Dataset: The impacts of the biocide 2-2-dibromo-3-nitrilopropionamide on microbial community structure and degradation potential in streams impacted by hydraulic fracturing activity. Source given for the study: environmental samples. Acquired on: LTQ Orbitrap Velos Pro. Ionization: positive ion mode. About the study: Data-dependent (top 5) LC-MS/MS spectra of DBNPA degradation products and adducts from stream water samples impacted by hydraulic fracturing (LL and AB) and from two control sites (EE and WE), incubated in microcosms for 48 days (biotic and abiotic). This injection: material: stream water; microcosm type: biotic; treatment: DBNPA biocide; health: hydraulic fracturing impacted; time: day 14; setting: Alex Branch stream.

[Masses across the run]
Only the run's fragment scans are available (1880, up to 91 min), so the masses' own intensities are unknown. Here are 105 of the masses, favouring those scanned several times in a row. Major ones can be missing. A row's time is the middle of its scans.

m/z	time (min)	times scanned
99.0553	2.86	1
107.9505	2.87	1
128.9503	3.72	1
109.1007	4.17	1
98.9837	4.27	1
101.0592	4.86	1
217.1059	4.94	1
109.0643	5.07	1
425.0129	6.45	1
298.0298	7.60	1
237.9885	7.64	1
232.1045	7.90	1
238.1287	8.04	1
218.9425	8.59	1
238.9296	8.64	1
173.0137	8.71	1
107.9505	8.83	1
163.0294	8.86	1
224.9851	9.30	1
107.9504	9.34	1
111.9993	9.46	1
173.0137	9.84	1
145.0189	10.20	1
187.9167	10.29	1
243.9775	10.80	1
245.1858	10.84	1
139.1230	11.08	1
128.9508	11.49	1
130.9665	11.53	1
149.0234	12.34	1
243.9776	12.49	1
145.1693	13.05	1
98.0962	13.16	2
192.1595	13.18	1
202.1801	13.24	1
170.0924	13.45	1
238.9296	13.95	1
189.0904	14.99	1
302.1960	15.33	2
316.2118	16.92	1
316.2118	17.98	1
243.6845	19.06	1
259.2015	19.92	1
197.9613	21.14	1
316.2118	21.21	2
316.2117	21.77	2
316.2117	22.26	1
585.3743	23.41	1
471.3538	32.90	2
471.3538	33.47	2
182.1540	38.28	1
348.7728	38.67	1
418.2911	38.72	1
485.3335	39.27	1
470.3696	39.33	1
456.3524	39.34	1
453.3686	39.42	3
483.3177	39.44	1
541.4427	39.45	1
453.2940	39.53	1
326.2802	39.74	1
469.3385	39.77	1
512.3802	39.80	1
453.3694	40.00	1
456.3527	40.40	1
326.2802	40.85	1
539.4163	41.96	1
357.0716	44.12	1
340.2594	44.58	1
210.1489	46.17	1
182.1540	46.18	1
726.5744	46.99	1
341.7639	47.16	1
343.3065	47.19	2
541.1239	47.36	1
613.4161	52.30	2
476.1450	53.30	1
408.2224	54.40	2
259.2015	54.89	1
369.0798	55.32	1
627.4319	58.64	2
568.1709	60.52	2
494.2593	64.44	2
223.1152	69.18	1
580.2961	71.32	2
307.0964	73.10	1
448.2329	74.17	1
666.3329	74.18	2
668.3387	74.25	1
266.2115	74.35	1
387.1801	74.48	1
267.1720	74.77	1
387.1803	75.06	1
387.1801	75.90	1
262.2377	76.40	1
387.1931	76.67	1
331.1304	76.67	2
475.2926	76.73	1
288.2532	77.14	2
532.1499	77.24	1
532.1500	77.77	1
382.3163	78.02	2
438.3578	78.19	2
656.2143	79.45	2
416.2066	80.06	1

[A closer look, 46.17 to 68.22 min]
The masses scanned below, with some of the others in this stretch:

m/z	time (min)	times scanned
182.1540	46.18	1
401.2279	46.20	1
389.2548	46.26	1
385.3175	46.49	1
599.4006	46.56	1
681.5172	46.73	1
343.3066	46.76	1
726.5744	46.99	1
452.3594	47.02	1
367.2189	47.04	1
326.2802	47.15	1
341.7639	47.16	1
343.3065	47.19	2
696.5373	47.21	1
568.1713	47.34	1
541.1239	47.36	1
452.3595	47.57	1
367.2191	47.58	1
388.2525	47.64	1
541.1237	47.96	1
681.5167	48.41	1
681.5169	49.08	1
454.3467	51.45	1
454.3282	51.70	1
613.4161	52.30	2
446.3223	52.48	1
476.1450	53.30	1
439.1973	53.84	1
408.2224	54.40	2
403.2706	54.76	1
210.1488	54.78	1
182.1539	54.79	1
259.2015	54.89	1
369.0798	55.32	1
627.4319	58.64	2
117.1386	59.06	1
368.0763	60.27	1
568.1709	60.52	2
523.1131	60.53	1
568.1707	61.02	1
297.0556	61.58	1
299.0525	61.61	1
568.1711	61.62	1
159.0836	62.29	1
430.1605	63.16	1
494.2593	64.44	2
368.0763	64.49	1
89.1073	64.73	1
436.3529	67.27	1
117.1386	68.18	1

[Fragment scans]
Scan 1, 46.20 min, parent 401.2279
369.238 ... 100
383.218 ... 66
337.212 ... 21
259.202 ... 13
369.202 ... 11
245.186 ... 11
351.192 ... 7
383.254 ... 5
Ion C19H33N2O7+, likely [M+H]+ of C19H32N2O7; structure open.
Fragment ions: m/z 245.186 C12H25N2O3+ | m/z 259.202 C13H27N2O3+ | m/z 337.212 C18H29N2O4+ | m/z 351.192 C18H27N2O5+ | m/z 369.202 C18H29N2O6+ | m/z 383.218 C19H31N2O6+

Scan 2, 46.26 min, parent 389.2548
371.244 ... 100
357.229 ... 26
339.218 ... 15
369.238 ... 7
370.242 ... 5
Losses from the precursor: H2O to 371.244, CH4O to 357.229. Formula candidates: C20H37O7+, score 0.62; C21H33N4O3+, score 0.23. If right, neutral C20H36O7, [M+H]+. If C20H37O7+: fragments: 371.244 C20H35O6+, 357.229 C19H33O6+, 339.218 C19H31O5+.

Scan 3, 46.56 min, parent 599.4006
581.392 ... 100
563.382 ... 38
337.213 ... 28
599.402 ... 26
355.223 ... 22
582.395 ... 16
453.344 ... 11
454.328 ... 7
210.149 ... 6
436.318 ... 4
Ion C30H55N4O8+, likely [M+H]+ of C30H54N4O8; structure open.
Structure candidates for C30H54N4O8 [M+H]+, most likely first: 13% O=C(O)CCCCC(=O)NCCCCCCNC(=O)CCCCC(=O)NCCCCCCNC(=O)CCCCC(=O)O (in silico) | 5% O=C(O)CCCCCNC(=O)CCCCCNC(=O)CCCCCNC(=O)CCCCCNC(=O)CCCCC(=O)O | 3% O=C(O)CCCCCNC(=O)CCCCCNC(=O)CCCCC(=O)NCCCCCC(=O)NCCCCCC(=O)O | 79% not listed
Fragment ions: m/z 210.149 C12H20NO2+ | m/z 337.213 C18H29N2O4+ | m/z 355.223 C18H31N2O5+ | m/z 436.318 C24H42N3O4+ | m/z 453.344 C24H45N4O4+ | m/z 454.328 C24H44N3O5+ | m/z 563.382 C30H51N4O6+ | m/z 581.392 C30H53N4O7+ | m/z 599.402 C30H55N4O8+ precursor

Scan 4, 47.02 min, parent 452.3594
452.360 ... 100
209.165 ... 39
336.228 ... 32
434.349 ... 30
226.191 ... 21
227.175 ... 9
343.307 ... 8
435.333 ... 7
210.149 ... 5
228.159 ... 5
Ion formula probably C24H46N5O3+.
Fragment ions: m/z 209.165 C12H21N2O+ | m/z 210.149 C12H20NO2+ | m/z 226.191 C12H24N3O+ | m/z 227.175 C12H23N2O2+ | m/z 228.159 C12H22NO3+ | m/z 336.228 C18H30N3O3+ | m/z 343.307 C18H39N4O2+ | m/z 434.349 C24H44N5O2+ | m/z 435.333 C24H43N4O3+ | m/z 452.360 C24H46N5O3+ precursor

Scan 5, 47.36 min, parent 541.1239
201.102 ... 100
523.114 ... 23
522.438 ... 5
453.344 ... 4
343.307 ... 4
Losses from the precursor: H2O to 523.114. Formula candidates: C29H21N2O9+, score 0.19.

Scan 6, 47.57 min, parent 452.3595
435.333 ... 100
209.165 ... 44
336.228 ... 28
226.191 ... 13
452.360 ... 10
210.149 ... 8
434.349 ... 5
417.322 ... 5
Ion formula probably C24H46N5O3+.
Fragment ions: m/z 209.165 C12H21N2O+ | m/z 210.149 C12H20NO2+ | m/z 226.191 C12H24N3O+ | m/z 336.228 C18H30N3O3+ | m/z 417.322 C24H41N4O2+ | m/z 434.349 C24H44N5O2+ | m/z 435.333 C24H43N4O3+ | m/z 452.360 C24H46N5O3+ precursor

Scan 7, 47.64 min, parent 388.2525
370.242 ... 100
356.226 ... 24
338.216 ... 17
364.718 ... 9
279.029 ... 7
Ion formula probably C19H35N2O6+. The selected precursor is its M+1 isotope peak.

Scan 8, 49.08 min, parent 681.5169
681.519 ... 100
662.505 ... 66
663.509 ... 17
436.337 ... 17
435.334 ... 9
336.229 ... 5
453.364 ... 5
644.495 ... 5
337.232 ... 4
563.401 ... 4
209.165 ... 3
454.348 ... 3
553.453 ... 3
Ion formula probably C36H67N6O6+. The selected precursor is its M+2 isotope peak.

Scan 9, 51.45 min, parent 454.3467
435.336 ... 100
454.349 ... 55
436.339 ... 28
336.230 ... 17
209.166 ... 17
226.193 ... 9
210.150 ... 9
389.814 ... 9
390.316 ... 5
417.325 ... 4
Ion formula probably C24H45N4O4+. The selected precursor is its M+1 isotope peak.

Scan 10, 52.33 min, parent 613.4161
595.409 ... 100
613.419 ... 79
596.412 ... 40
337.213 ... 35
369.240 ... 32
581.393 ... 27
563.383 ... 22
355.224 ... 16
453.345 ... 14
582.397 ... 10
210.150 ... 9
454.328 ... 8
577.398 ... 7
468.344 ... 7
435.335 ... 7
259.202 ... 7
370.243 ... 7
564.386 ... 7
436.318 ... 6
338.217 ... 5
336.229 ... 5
Ion C31H57N4O8+, likely [M+H]+ of C31H56N4O8; structure open. Class: Fatty Acyls.
Structure candidates for C31H56N4O8 [M+H]+, most likely first: 16% COC(=O)CCCCC(=O)NCCCCCCNC(=O)CCCCC(=O)NCCCCCCNC(=O)CCCCC(=O)O (in silico) | 84% not listed
Fragment ions: m/z 210.150 C12H20NO2+ | m/z 259.202 C13H27N2O3+ | m/z 336.229 C18H30N3O3+ | m/z 337.213 C18H29N2O4+ | m/z 355.224 C18H31N2O5+ | m/z 369.240 C19H33N2O5+ | m/z 454.328 C24H44N3O5+ | m/z 563.383 C30H51N4O6+ | m/z 577.398 C31H53N4O6+ | m/z 581.393 C30H53N4O7+ | m/z 595.409 C31H55N4O7+ | m/z 613.419 C31H57N4O8+ precursor

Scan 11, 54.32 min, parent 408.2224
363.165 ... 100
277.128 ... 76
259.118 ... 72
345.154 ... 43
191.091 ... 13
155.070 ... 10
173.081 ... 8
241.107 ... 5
Ion C18H34NO9+, likely [M+NH4]+ of C18H30O9; structure open. Class: Carboxylic acids and derivatives.
Structure candidates for C18H30O9 [M+NH4]+, most likely first: 18% CCOC(=O)CC(C)OC(=O)CC(C)OC(=O)CC(C)OC(=O)CC(C)O (in silico) | 82% not listed
Fragment ions: m/z 155.070 C8H11O3+ | m/z 173.081 C8H13O4+ | m/z 191.091 C8H15O5+ | m/z 259.118 C12H19O6+ | m/z 277.128 C12H21O7+ | m/z 345.154 C16H25O8+ | m/z 363.165 C16H27O9+

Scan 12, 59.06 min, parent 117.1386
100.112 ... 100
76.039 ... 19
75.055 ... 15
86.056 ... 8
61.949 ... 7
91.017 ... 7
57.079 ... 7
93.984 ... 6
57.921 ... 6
Ion C6H17N2+, likely [M+H]+ of C6H16N2; structure open. Class: Organonitrogen compounds. A better scan would help confirm this.
Structure candidates for C6H16N2 [M+H]+, most likely first: 38% 1,6-Hexanediamine, NCCCCCCN | 5% N',N'-diethylethane-1,2-diamine, CCN(CC)CCN | 4% 2-ethylbutane-1,3-diamine, CCC(CN)C(C)N | 53% not listed
Fragment ions: m/z 100.112 C6H14N+

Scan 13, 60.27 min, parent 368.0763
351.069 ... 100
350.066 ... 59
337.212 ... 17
Losses from the precursor: H2O to 350.066. Formula candidates: C14H19KNO8+, score 0.09.

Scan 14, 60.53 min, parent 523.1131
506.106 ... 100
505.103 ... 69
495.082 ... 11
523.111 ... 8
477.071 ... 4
Losses from the precursor: H2O to 505.103, C2H4 to 495.082. Formula candidates: C27H20N2NaO8+, score 0.09.

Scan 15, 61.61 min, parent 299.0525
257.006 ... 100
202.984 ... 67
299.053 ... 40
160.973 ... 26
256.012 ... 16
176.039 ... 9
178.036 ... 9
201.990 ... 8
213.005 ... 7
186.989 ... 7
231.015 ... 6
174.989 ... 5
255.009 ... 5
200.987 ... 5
Ion formula probably C14H15Cl2N2O+. The selected precursor is its M+2 isotope peak.

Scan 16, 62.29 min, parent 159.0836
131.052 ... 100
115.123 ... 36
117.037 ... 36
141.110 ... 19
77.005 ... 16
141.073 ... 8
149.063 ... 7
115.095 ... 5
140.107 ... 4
Ion formula probably C8H15OS+. The call may need more than this one scan.
Fragment ions: m/z 77.005 C2H5OS+ | m/z 117.037 C5H9OS+ | m/z 131.052 C6H11OS+ | m/z 141.073 C8H13S+

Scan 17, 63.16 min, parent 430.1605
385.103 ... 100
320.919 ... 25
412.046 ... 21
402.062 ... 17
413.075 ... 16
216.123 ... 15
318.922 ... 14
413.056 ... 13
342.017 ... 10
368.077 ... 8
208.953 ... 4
Ion formula probably C21H24N3O7+.
Structure candidates for C21H23N3O7 [M+H]+, most likely first: 38% Amicycline, CN(C)C1C(=O)C(C(N)=O)=C(O)C2(O)C(=O)C3=C(O)c4c(ccc(N)c4O)CC3CC12 | 62% not listed
Fragment ions: m/z 216.123 C10H18NO4+ | m/z 385.103 C19H17N2O7+

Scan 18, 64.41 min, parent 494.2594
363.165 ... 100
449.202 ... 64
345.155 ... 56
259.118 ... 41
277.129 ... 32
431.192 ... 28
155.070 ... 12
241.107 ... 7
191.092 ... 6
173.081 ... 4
Losses from the precursor: C2H7N to 449.202. Formula candidates: C22H40NO11+, score 0.57. If C22H40NO11+: assigned ions: 449.202 C20H33O11+, 431.192 C20H31O10+, 363.165 C16H27O9+, 345.155 C16H25O8+, 277.129 C12H21O7+, 259.118 C12H19O6+, 241.107 C12H17O5+, 191.092 C8H15O5+, 173.081 C8H13O4+, 155.070 C8H11O3+.

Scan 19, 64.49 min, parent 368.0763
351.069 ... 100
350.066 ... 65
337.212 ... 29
Losses from the precursor: H2O to 350.066. Formula candidates: C14H19KNO8+, score 0.09.

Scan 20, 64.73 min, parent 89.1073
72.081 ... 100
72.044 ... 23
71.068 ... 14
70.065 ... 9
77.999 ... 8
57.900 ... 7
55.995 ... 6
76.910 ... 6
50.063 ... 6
[M+H]+ of C4H12N2; best candidate, uncertain: Putrescine, NCCCCN. Class: Organonitrogen compounds.
Structure candidates for C4H12N2 [M+H]+, most likely first: 58% Putrescine, NCCCCN | 42% not listed
Fragment ions: m/z 72.081 C4H10N+

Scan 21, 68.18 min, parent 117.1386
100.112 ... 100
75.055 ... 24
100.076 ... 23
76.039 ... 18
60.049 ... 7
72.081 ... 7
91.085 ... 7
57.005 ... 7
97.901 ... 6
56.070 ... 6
Ion formula probably C6H17N2+. The call may need more than this one scan.
Structure candidates for C6H16N2 [M+H]+, most likely first: 19% 1,6-Hexanediamine, NCCCCCCN | 81% not listed
Fragment ions: m/z 72.081 C4H10N+ | m/z 100.112 C6H14N+

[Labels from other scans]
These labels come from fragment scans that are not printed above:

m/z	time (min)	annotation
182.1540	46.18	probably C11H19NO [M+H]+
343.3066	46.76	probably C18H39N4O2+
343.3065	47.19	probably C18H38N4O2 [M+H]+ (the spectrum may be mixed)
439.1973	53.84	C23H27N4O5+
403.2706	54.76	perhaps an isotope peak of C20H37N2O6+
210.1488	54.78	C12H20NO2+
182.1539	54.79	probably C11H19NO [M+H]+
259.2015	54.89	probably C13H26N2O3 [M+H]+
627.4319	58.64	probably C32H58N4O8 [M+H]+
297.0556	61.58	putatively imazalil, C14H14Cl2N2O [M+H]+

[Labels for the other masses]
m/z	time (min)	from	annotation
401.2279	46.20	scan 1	probably C19H32N2O7 [M+H]+
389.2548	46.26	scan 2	unlabelled
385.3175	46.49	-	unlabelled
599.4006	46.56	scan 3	probably C30H54N4O8 [M+H]+
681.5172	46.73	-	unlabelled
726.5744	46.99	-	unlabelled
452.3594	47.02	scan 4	tentatively C24H46N5O3+
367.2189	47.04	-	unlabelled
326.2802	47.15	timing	probably [M+H-NH3]+ of the molecule that gives 343.3065 (C18H38N4O2)
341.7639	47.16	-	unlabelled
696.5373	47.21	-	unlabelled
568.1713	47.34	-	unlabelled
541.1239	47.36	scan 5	unlabelled
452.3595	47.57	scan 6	tentatively C24H46N5O3+
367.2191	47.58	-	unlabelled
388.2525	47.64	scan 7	perhaps an isotope peak of C19H35N2O6+
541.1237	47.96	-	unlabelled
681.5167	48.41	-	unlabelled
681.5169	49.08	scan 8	perhaps an isotope peak of C36H67N6O6+
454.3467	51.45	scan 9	perhaps an isotope peak of C24H45N4O4+
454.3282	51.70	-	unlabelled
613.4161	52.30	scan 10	probably C31H56N4O8 [M+H]+
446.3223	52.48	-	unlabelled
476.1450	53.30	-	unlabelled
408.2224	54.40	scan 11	probably C18H30O9 [M+NH4]+
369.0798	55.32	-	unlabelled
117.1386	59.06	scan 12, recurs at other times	probably C6H16N2 [M+H]+ (perhaps background, or a peak's tail)
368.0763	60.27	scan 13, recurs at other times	unlabelled (perhaps background, or a peak's tail)
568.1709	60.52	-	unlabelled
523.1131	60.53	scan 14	unlabelled
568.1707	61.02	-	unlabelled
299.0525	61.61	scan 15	perhaps an isotope peak of C14H15Cl2N2O+
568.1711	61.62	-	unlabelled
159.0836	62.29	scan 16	tentatively C8H15OS+
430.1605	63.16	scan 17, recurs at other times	tentatively C21H24N3O7+ (perhaps background, or a peak's tail)
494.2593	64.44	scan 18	unlabelled
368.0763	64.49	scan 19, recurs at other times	unlabelled (perhaps background, or a peak's tail)
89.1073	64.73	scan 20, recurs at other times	tentatively Putrescine, C4H12N2 [M+H]+ (perhaps background, or a peak's tail)
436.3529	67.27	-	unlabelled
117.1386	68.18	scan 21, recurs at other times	tentatively C6H17N2+ (perhaps background, or a peak's tail)

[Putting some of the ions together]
- At 47.19 min, 2 masses probably come from one molecule, C18H38N4O2: 343.3065 [M+H]+ and 326.2802 [M+H-NH3]+.